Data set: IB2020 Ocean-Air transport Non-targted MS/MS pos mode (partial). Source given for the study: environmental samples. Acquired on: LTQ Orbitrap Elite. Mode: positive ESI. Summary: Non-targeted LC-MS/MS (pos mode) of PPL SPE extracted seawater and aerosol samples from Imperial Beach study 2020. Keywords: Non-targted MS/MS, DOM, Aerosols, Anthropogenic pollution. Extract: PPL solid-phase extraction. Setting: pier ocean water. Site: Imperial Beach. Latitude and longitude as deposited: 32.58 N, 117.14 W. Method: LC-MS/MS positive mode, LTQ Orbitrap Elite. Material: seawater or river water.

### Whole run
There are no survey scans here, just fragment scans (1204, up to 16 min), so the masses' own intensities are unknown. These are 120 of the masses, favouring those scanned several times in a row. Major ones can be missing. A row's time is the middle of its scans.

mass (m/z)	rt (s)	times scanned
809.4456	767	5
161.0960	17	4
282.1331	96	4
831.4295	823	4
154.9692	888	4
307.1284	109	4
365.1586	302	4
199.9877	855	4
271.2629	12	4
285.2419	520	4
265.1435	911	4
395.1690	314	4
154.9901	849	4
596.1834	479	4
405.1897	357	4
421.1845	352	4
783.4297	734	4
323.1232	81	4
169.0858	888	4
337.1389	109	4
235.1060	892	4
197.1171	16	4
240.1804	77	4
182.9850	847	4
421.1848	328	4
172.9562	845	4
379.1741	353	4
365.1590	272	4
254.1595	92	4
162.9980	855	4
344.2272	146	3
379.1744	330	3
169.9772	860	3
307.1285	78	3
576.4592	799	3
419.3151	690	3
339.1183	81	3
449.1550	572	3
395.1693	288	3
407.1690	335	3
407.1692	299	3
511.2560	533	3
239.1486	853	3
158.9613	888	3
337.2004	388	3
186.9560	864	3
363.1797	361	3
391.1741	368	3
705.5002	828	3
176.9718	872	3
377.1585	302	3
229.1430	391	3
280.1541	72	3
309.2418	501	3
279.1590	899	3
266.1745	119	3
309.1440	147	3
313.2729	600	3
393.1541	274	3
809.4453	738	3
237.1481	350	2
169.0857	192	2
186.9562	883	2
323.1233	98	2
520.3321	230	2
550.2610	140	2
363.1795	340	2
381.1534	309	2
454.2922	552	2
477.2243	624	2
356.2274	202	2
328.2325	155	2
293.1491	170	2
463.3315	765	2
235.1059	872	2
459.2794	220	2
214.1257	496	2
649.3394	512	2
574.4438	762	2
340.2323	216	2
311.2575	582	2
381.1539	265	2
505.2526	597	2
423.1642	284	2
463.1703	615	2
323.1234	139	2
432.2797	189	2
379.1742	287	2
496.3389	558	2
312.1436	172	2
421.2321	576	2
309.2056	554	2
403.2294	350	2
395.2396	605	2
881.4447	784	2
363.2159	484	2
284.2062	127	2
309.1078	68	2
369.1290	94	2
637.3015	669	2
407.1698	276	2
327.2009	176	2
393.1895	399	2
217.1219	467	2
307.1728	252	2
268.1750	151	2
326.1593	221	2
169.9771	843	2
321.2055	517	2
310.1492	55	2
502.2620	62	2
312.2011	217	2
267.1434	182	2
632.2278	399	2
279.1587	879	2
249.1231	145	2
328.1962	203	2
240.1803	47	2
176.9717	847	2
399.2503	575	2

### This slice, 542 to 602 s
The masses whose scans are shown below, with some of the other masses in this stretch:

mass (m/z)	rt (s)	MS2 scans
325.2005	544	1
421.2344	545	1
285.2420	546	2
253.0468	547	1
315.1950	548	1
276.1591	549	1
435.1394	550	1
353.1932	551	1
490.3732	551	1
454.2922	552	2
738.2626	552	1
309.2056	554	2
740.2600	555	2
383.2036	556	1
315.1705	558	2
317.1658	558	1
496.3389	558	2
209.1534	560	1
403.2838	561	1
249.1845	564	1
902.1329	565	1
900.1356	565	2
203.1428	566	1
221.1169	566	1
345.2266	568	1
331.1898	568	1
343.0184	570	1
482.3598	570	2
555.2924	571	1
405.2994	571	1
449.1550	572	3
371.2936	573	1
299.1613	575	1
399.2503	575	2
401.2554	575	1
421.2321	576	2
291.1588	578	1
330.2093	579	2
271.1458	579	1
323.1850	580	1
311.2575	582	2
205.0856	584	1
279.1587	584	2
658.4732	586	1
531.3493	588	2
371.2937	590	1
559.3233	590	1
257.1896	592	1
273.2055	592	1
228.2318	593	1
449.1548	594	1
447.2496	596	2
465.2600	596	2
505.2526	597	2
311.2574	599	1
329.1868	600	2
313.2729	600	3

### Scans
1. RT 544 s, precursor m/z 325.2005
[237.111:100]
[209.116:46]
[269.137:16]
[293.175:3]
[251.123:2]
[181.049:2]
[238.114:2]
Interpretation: C18H29O5+; most likely C18H28O5 as [M+H]+. No structure assigned.
Peak formulas, by exact mass: 209.116: C12H17O3+; 237.111: C13H17O4+ (C5H12O lost); 269.137: C14H21O5+ (C4H8 lost)

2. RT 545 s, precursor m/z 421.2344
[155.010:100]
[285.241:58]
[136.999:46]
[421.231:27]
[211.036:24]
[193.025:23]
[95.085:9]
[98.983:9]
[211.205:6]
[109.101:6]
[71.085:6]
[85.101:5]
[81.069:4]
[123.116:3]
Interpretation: Likely the lipid LPG 14:0 (C20H41O9P, [M+H-2H2O]+).
Peak formulas, by exact mass: 71.085: C5H11+; 81.069: C6H9+; 85.101: C6H13+; 95.085: C7H11+; 98.983: H4O4P+; 109.101: C8H13+; 136.999: C3H6O4P+; 155.010: C3H8O5P+; 193.025: C6H10O5P+; 211.036: C6H12O6P+; 211.205: C14H27O+; 285.241: C17H33O3+; 421.231: C20H38O7P+ precursor

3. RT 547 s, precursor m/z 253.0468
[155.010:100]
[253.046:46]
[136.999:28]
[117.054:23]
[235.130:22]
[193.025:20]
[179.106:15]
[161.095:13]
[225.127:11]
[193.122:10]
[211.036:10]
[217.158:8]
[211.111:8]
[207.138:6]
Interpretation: Neutral losses: C2H4O2 to 193.025. Small ions: 117.054 C5H9O3+. Tentative formulas, best first: C8H14O7P+, score 0.18.

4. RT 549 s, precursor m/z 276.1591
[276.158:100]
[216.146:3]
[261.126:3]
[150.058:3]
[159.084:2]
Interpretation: Composition C16H22NO3+; not identified further. This scan alone may not settle the call.

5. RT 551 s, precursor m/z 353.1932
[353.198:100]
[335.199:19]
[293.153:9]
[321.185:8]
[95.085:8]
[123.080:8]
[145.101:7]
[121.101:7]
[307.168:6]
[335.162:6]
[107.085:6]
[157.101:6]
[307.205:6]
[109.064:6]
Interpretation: Small ions: 157.101 C12H13+, 123.080 C8H11O+, 121.101 C9H13+, 109.064 C7H9O+, 107.085 C8H11+, 95.085 C7H11+.

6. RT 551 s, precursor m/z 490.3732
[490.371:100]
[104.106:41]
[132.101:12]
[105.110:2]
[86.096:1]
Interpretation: Likely LDGCC 16:0, CCCCCCCCCCCCCCCC(=O)OCC(O)COC(OCC[N+](C)(C)C)C(=O)[O-] or a close isomer (C26H51NO7, [M+H]+).
Peak formulas, by exact mass: 104.106: C5H14NO+; 132.101: C6H14NO2+; 490.371: C26H52NO7+ precursor

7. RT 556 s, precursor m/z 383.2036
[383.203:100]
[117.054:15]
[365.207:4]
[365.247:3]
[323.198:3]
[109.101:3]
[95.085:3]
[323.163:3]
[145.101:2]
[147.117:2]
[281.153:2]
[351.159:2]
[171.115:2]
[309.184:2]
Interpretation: Small ions: 171.115 C13H15+, 145.101 C11H13+, 117.054 C5H9O3+, 109.101 C8H13+, 95.085 C7H11+.

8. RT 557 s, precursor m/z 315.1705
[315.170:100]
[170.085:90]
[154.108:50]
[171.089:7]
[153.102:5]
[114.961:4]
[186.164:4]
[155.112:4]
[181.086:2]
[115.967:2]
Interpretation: Small ions: 154.108 C6H12N5+, 153.102 C8H13N2O+.

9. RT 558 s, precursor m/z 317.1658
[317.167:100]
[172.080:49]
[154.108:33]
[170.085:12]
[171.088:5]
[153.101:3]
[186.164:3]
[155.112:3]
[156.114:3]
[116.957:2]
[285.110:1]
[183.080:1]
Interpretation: Small ions: 154.108 C6H12N5+, 153.101 C8H13N2O+.

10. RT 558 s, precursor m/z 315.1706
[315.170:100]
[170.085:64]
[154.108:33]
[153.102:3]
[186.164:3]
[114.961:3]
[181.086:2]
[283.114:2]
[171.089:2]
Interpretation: Small ions: 154.108 C6H12N5+, 153.102 C8H13N2O+.

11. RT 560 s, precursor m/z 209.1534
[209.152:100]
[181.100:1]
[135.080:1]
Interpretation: Composition C13H21O2+; not identified further. This scan alone may not settle the call.

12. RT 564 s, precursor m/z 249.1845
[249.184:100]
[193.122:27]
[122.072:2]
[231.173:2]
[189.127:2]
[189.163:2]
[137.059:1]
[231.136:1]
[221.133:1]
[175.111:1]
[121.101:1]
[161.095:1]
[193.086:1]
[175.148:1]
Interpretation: Composition C16H25O2+; not identified further. This scan alone may not settle the call.
Peak formulas, by exact mass: 137.059: C8H9O2+; 189.127: C13H17O+ (C3H8O lost); 189.163: C14H21+ (C2H4O2 lost); 193.122: C12H17O2+ (C4H8 lost); 231.173: C16H23O+ (H2O lost); 249.184: C16H25O2+ precursor

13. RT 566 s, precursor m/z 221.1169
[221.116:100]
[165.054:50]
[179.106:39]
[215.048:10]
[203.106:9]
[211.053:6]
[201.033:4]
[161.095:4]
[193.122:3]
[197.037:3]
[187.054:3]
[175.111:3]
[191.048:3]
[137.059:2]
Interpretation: C13H17O3+; most likely C13H16O3 as [M+H]+. No structure assigned.
Peak formulas, by exact mass: 137.059: C8H9O2+ (C5H8O lost); 161.095: C11H13O+ (C2H4O2 lost); 165.054: C9H9O3+ (C4H8 lost); 175.111: C12H15O+ (CH2O2 lost); 179.106: C11H15O2+ (C2H2O lost); 193.122: C12H17O2+ (CO lost); 203.106: C13H15O2+ (H2O lost); 221.116: C13H17O3+ precursor

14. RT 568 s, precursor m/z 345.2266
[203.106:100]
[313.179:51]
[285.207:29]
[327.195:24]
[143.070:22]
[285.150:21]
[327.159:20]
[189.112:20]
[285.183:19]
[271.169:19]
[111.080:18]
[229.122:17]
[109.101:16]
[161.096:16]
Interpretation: Tentative composition C18H33O6+. This ion alone may not settle the call.

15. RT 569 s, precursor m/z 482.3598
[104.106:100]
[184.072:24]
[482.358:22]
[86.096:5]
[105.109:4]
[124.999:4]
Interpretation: Likely the lipid LPC O-16:0 (C24H52NO6P, [M+H]+).
Peak formulas, by exact mass: 86.096: C5H12N+; 104.106: C5H14NO+; 184.072: C5H15NO4P+; 482.358: C24H53NO6P+ precursor

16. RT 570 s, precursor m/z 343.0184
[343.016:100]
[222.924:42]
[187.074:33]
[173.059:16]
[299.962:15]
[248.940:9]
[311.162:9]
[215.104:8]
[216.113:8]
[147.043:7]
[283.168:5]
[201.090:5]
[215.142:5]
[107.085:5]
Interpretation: Likely calcium adduct ion: CaC9H14NO9Na+.

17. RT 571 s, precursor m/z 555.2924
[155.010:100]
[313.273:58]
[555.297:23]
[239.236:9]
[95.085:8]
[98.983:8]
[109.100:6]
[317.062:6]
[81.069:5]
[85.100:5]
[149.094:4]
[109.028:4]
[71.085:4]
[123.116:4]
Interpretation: Likely the lipid LPI 16:0 (C25H49O12P, [M+H-H2O]+).
Peak formulas, by exact mass: 81.069: C6H9+; 85.100: C6H13+; 95.085: C7H11+; 98.983: H4O4P+; 109.028: C6H5O2+; 109.100: C8H13+; 149.094: C10H13O+; 155.010: C3H8O5P+; 239.236: C16H31O+; 313.273: C19H37O3+; 317.062: C9H18O10P+

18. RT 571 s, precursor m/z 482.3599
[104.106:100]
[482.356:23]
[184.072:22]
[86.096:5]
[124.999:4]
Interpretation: Likely the lipid LPC O-16:0 (C24H52NO6P, [M+H]+).
Peak formulas, by exact mass: 86.096: C5H12N+; 104.106: C5H14NO+; 184.072: C5H15NO4P+; 482.356: C24H53NO6P+ precursor

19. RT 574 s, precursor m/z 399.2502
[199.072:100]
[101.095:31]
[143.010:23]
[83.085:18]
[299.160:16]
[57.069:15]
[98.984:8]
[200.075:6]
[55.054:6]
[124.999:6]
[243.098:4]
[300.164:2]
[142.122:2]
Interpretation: [M+H]+, C18H39O7P, CCCCOCCOP(=O)(OCCOCCCC)OCCOCCCC, Tri(butoxyethyl)phosphate [level 2]. Compound class: Organic acids and derivatives > Organic phosphoric acids and derivatives.
Peak formulas, by exact mass: 57.069: C4H9+; 83.085: C6H11+; 98.984: H4O4P+; 101.095: C6H13O+; 124.999: C2H6O4P+; 143.010: C2H8O5P+; 199.072: C6H16O5P+; 243.098: C8H20O6P+; 299.160: C12H28O6P+

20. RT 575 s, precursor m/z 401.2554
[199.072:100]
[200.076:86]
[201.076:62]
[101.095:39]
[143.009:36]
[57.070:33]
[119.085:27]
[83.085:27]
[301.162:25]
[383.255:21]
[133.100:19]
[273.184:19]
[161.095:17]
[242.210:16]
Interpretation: Small ions: 133.100 C10H13+, 119.085 C9H11+, 101.095 C6H13O+, 83.085 C6H11+, 57.070 C4H9+.

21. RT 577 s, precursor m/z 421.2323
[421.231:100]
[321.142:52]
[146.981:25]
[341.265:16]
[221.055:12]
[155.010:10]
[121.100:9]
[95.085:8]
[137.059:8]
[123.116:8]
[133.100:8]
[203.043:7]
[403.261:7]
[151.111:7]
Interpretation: Elutes with scan 19, and the two masses fit one molecule, C18H39O7P, as [M+H]+ there and [M+Na]+ here. Tentatively Tri(butoxyethyl)phosphate, CCCCOCCOP(=O)(OCCOCCCC)OCCOCCCC (C18H39O7P, [M+Na]+). Likely class: Organic phosphoric acids and derivatives.
Peak formulas, by exact mass: 95.085: C7H11+; 121.100: C9H13+; 123.116: C9H15+; 133.100: C10H13+; 137.059: C8H9O2+; 146.981: C2H5NaO4P+; 151.111: C10H15O+; 203.043: C6H13NaO4P+; 221.055: C6H15NaO5P+; 321.142: C12H27NaO6P+; 341.265: C18H38NaO4+ (HPO3 lost); 421.231: C18H39NaO7P+ precursor
Ranked candidates for C18H39O7P [M+Na]+: Tri(butoxyethyl)phosphate, CCCCOCCOP(=O)(OCCOCCCC)OCCOCCCC: 0.65; other: 0.35

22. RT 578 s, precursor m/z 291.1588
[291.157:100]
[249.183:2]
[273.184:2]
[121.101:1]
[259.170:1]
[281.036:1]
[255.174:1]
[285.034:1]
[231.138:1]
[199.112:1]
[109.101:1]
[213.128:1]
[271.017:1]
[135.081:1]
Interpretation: Tentative composition C17H23O4+.

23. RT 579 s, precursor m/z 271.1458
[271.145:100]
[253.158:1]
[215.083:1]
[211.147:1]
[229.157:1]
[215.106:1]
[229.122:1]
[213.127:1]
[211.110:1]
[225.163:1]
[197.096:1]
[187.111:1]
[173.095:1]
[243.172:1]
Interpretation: Likely calcium adduct ion: CaC13H24N2Na+.

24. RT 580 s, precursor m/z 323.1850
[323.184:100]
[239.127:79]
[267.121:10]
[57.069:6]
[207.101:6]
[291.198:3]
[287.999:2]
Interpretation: Tentative composition C18H27O5+.
Peak formulas, by exact mass: 57.069: C4H9+; 207.101: C12H15O3+; 239.127: C13H19O4+ (C5H8O lost); 267.121: C14H19O5+ (C4H8 lost); 323.184: C18H27O5+ precursor
Ranked candidates for C18H26O5 [M+H]+: C=C1CC2(COC(=O)C(C)(C)C)CC1C(=O)CC2CC(=O)OC: 0.06; COC(=O)CCCC=CCC1=CC(OC2CCCCO2)CC1=O: 0.04; other: 0.90

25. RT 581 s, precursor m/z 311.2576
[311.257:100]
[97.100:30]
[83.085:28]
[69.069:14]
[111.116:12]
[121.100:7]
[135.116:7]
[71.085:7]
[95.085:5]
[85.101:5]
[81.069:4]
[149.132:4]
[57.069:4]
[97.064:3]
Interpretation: C19H35O3+; most likely C19H36O4 as [M+H-H2O]+. No structure assigned. Likely class: Glycerolipids.
Peak formulas, by exact mass: 57.069: C4H9+; 69.069: C5H9+; 71.085: C5H11+; 81.069: C6H9+; 83.085: C6H11+; 85.101: C6H13+; 95.085: C7H11+; 97.064: C6H9O+; 97.100: C7H13+; 111.116: C8H15+; 121.100: C9H13+; 135.116: C10H15+; 149.132: C11H17+; 311.257: C19H35O3+ precursor

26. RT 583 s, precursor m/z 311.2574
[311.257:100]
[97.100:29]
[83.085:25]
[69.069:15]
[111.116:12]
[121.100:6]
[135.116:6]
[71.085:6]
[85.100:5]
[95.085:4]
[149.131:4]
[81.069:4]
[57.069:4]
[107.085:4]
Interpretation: C19H35O3+; most likely C19H36O4 as [M+H-H2O]+. No structure assigned.
Peak formulas, by exact mass: 57.069: C4H9+; 69.069: C5H9+; 71.085: C5H11+; 81.069: C6H9+; 83.085: C6H11+; 85.100: C6H13+; 95.085: C7H11+; 97.100: C7H13+; 107.085: C8H11+; 111.116: C8H15+; 121.100: C9H13+; 135.116: C10H15+; 149.131: C11H17+; 311.257: C19H35O3+ precursor

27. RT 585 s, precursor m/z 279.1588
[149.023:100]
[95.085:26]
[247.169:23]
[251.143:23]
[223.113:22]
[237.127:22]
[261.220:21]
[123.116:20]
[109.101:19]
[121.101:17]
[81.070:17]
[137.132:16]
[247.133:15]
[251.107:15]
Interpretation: [M+H]+ of C16H22O4; a weak lead is Dibutyl phthalate, CCCCOC(=O)c1ccccc1C(=O)OCCCC or something close to it. Likely class: Benzene and substituted derivatives.
Peak formulas, by exact mass: 81.070: C6H9+; 95.085: C7H11+; 109.101: C8H13+; 121.101: C9H13+; 123.116: C9H15+; 137.132: C10H17+; 149.023: C8H5O3+; 247.133: C15H19O3+ (CH4O lost)
Ranked candidates for C16H22O4 [M+H]+: Dibutyl phthalate, CCCCOC(=O)c1ccccc1C(=O)OCCCC: 0.07; Octyl hydrogen phthalate, CCCCCCCCOC(=O)c1ccccc1C(=O)O: 0.03; other: 0.90

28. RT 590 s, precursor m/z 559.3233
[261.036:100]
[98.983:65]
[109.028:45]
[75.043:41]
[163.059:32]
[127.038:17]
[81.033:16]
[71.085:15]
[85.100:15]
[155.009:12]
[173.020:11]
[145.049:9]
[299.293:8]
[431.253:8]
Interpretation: A weak lead: LPI O-16:0, C25H51O11P, [M+H]+.
Peak formulas, by exact mass: 71.085: C5H11+; 75.043: C3H7O2+; 81.033: C5H5O+; 85.100: C6H13+; 98.983: H4O4P+; 109.028: C6H5O2+; 127.038: C6H7O3+; 145.049: C6H9O4+; 155.009: C3H8O5P+; 163.059: C6H11O5+; 173.020: C3H10O6P+; 261.036: C6H14O9P+; 299.293: C19H39O2+; 431.253: C22H40O6P+

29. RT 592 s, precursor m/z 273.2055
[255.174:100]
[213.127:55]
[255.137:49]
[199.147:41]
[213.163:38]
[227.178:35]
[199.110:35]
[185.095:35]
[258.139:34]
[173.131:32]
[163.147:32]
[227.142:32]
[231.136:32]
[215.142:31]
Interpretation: Tentative composition C15H29O4+. This spectrum alone may not be enough to confirm it.

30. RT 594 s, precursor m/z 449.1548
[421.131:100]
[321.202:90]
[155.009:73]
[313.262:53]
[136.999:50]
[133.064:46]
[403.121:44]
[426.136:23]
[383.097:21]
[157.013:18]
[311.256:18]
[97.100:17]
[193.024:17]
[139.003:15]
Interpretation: Small ions: 97.100 C7H13+.

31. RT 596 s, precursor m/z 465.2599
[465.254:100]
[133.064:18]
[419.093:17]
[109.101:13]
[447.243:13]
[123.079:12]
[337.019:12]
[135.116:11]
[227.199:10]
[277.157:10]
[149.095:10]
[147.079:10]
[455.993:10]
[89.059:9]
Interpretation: Tentative composition C22H42O8P+. This ion alone may not settle the call.
Peak formulas, by exact mass: 89.059: C4H9O2+; 109.101: C8H13+; 123.079: C8H11O+; 133.064: C9H9O+; 135.116: C10H15+; 147.079: C10H11O+; 149.095: C10H13O+; 227.199: C14H27O2+; 465.254: C22H42O8P+ precursor

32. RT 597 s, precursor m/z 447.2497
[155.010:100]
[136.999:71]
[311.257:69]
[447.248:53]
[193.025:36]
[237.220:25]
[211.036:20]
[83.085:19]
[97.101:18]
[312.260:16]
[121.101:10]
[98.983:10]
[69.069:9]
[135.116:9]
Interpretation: Tentative composition C22H40O7P+. Likely class: Glycerophospholipids.
Peak formulas, by exact mass: 69.069: C5H9+; 83.085: C6H11+; 97.101: C7H13+; 98.983: H4O4P+; 121.101: C9H13+; 135.116: C10H15+; 136.999: C3H6O4P+; 155.010: C3H8O5P+; 193.025: C6H10O5P+; 211.036: C6H12O6P+; 237.220: C16H29O+; 311.257: C19H35O3+; 447.248: C22H40O7P+ precursor

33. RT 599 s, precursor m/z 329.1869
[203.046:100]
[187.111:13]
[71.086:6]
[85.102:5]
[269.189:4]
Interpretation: Tentative formulas, best first: C22H26NaO+, score 0.13.

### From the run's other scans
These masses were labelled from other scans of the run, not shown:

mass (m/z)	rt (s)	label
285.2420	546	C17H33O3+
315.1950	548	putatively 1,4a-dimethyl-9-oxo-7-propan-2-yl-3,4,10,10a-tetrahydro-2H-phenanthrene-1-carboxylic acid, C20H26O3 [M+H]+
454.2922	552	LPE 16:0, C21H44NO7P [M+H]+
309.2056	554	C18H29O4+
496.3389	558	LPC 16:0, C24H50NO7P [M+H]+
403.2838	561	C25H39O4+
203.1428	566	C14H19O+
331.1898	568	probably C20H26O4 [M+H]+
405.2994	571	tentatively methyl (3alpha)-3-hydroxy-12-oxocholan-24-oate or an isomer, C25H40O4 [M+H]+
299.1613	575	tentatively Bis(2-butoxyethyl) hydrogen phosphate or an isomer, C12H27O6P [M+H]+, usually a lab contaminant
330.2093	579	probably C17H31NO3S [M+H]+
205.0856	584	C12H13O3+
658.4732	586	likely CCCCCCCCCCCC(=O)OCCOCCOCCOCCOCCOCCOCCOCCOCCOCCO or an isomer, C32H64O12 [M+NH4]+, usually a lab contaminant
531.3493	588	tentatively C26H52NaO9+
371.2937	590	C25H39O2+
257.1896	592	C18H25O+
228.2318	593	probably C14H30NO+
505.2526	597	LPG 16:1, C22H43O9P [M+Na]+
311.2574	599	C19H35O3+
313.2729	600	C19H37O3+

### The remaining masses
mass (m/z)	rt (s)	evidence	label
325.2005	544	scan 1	probably C18H28O5 [M+H]+
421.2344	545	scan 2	likely LPG 14:0, C20H41O9P [M+H-2H2O]+
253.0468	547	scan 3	not assigned
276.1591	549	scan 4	probably C16H22NO3+
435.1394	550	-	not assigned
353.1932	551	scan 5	not assigned
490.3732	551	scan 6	likely LDGCC 16:0 or an isomer, C26H51NO7 [M+H]+
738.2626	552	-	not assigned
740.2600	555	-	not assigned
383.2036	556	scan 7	not assigned
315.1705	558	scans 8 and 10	not assigned
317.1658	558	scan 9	not assigned
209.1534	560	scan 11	probably C13H21O2+
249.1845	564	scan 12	probably C16H25O2+
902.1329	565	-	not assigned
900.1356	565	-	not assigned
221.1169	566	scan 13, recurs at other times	probably C13H16O3 [M+H]+ (perhaps background, or a peak's tail)
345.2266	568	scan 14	tentatively C18H33O6+
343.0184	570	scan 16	probably a calcium adduct ion
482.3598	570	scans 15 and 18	likely LPC O-16:0, C24H52NO6P [M+H]+
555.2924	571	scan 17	likely LPI 16:0, C25H49O12P [M+H-H2O]+
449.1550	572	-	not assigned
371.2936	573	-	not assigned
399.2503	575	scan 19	putatively Tri(butoxyethyl)phosphate, C18H39O7P [M+H]+, usually a lab contaminant
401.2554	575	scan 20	not assigned
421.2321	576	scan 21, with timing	probably [M+Na]+ of the molecule that gives 399.2503 (putatively Tri(butoxyethyl)phosphate), usually a lab contaminant
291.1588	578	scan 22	tentatively C17H23O4+
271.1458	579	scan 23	probably a calcium adduct ion
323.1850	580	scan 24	tentatively C18H27O5+
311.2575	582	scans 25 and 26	probably C19H36O4 [M+H-H2O]+
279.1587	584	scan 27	tentatively Dibutyl phthalate or an isomer, C16H22O4 [M+H]+, usually a lab contaminant
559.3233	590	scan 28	tentatively LPI O-16:0, C25H51O11P [M+H]+
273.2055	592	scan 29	tentatively C15H29O4+
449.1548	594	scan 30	not assigned
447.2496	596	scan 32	tentatively C22H40O7P+
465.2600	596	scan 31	tentatively C22H42O8P+
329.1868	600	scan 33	not assigned

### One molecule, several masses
- At 575 s, 2 masses probably come from one molecule, putatively Tri(butoxyethyl)phosphate (C18H39O7P), usually a lab contaminant: 399.2503 [M+H]+ and 421.2321 [M+Na]+.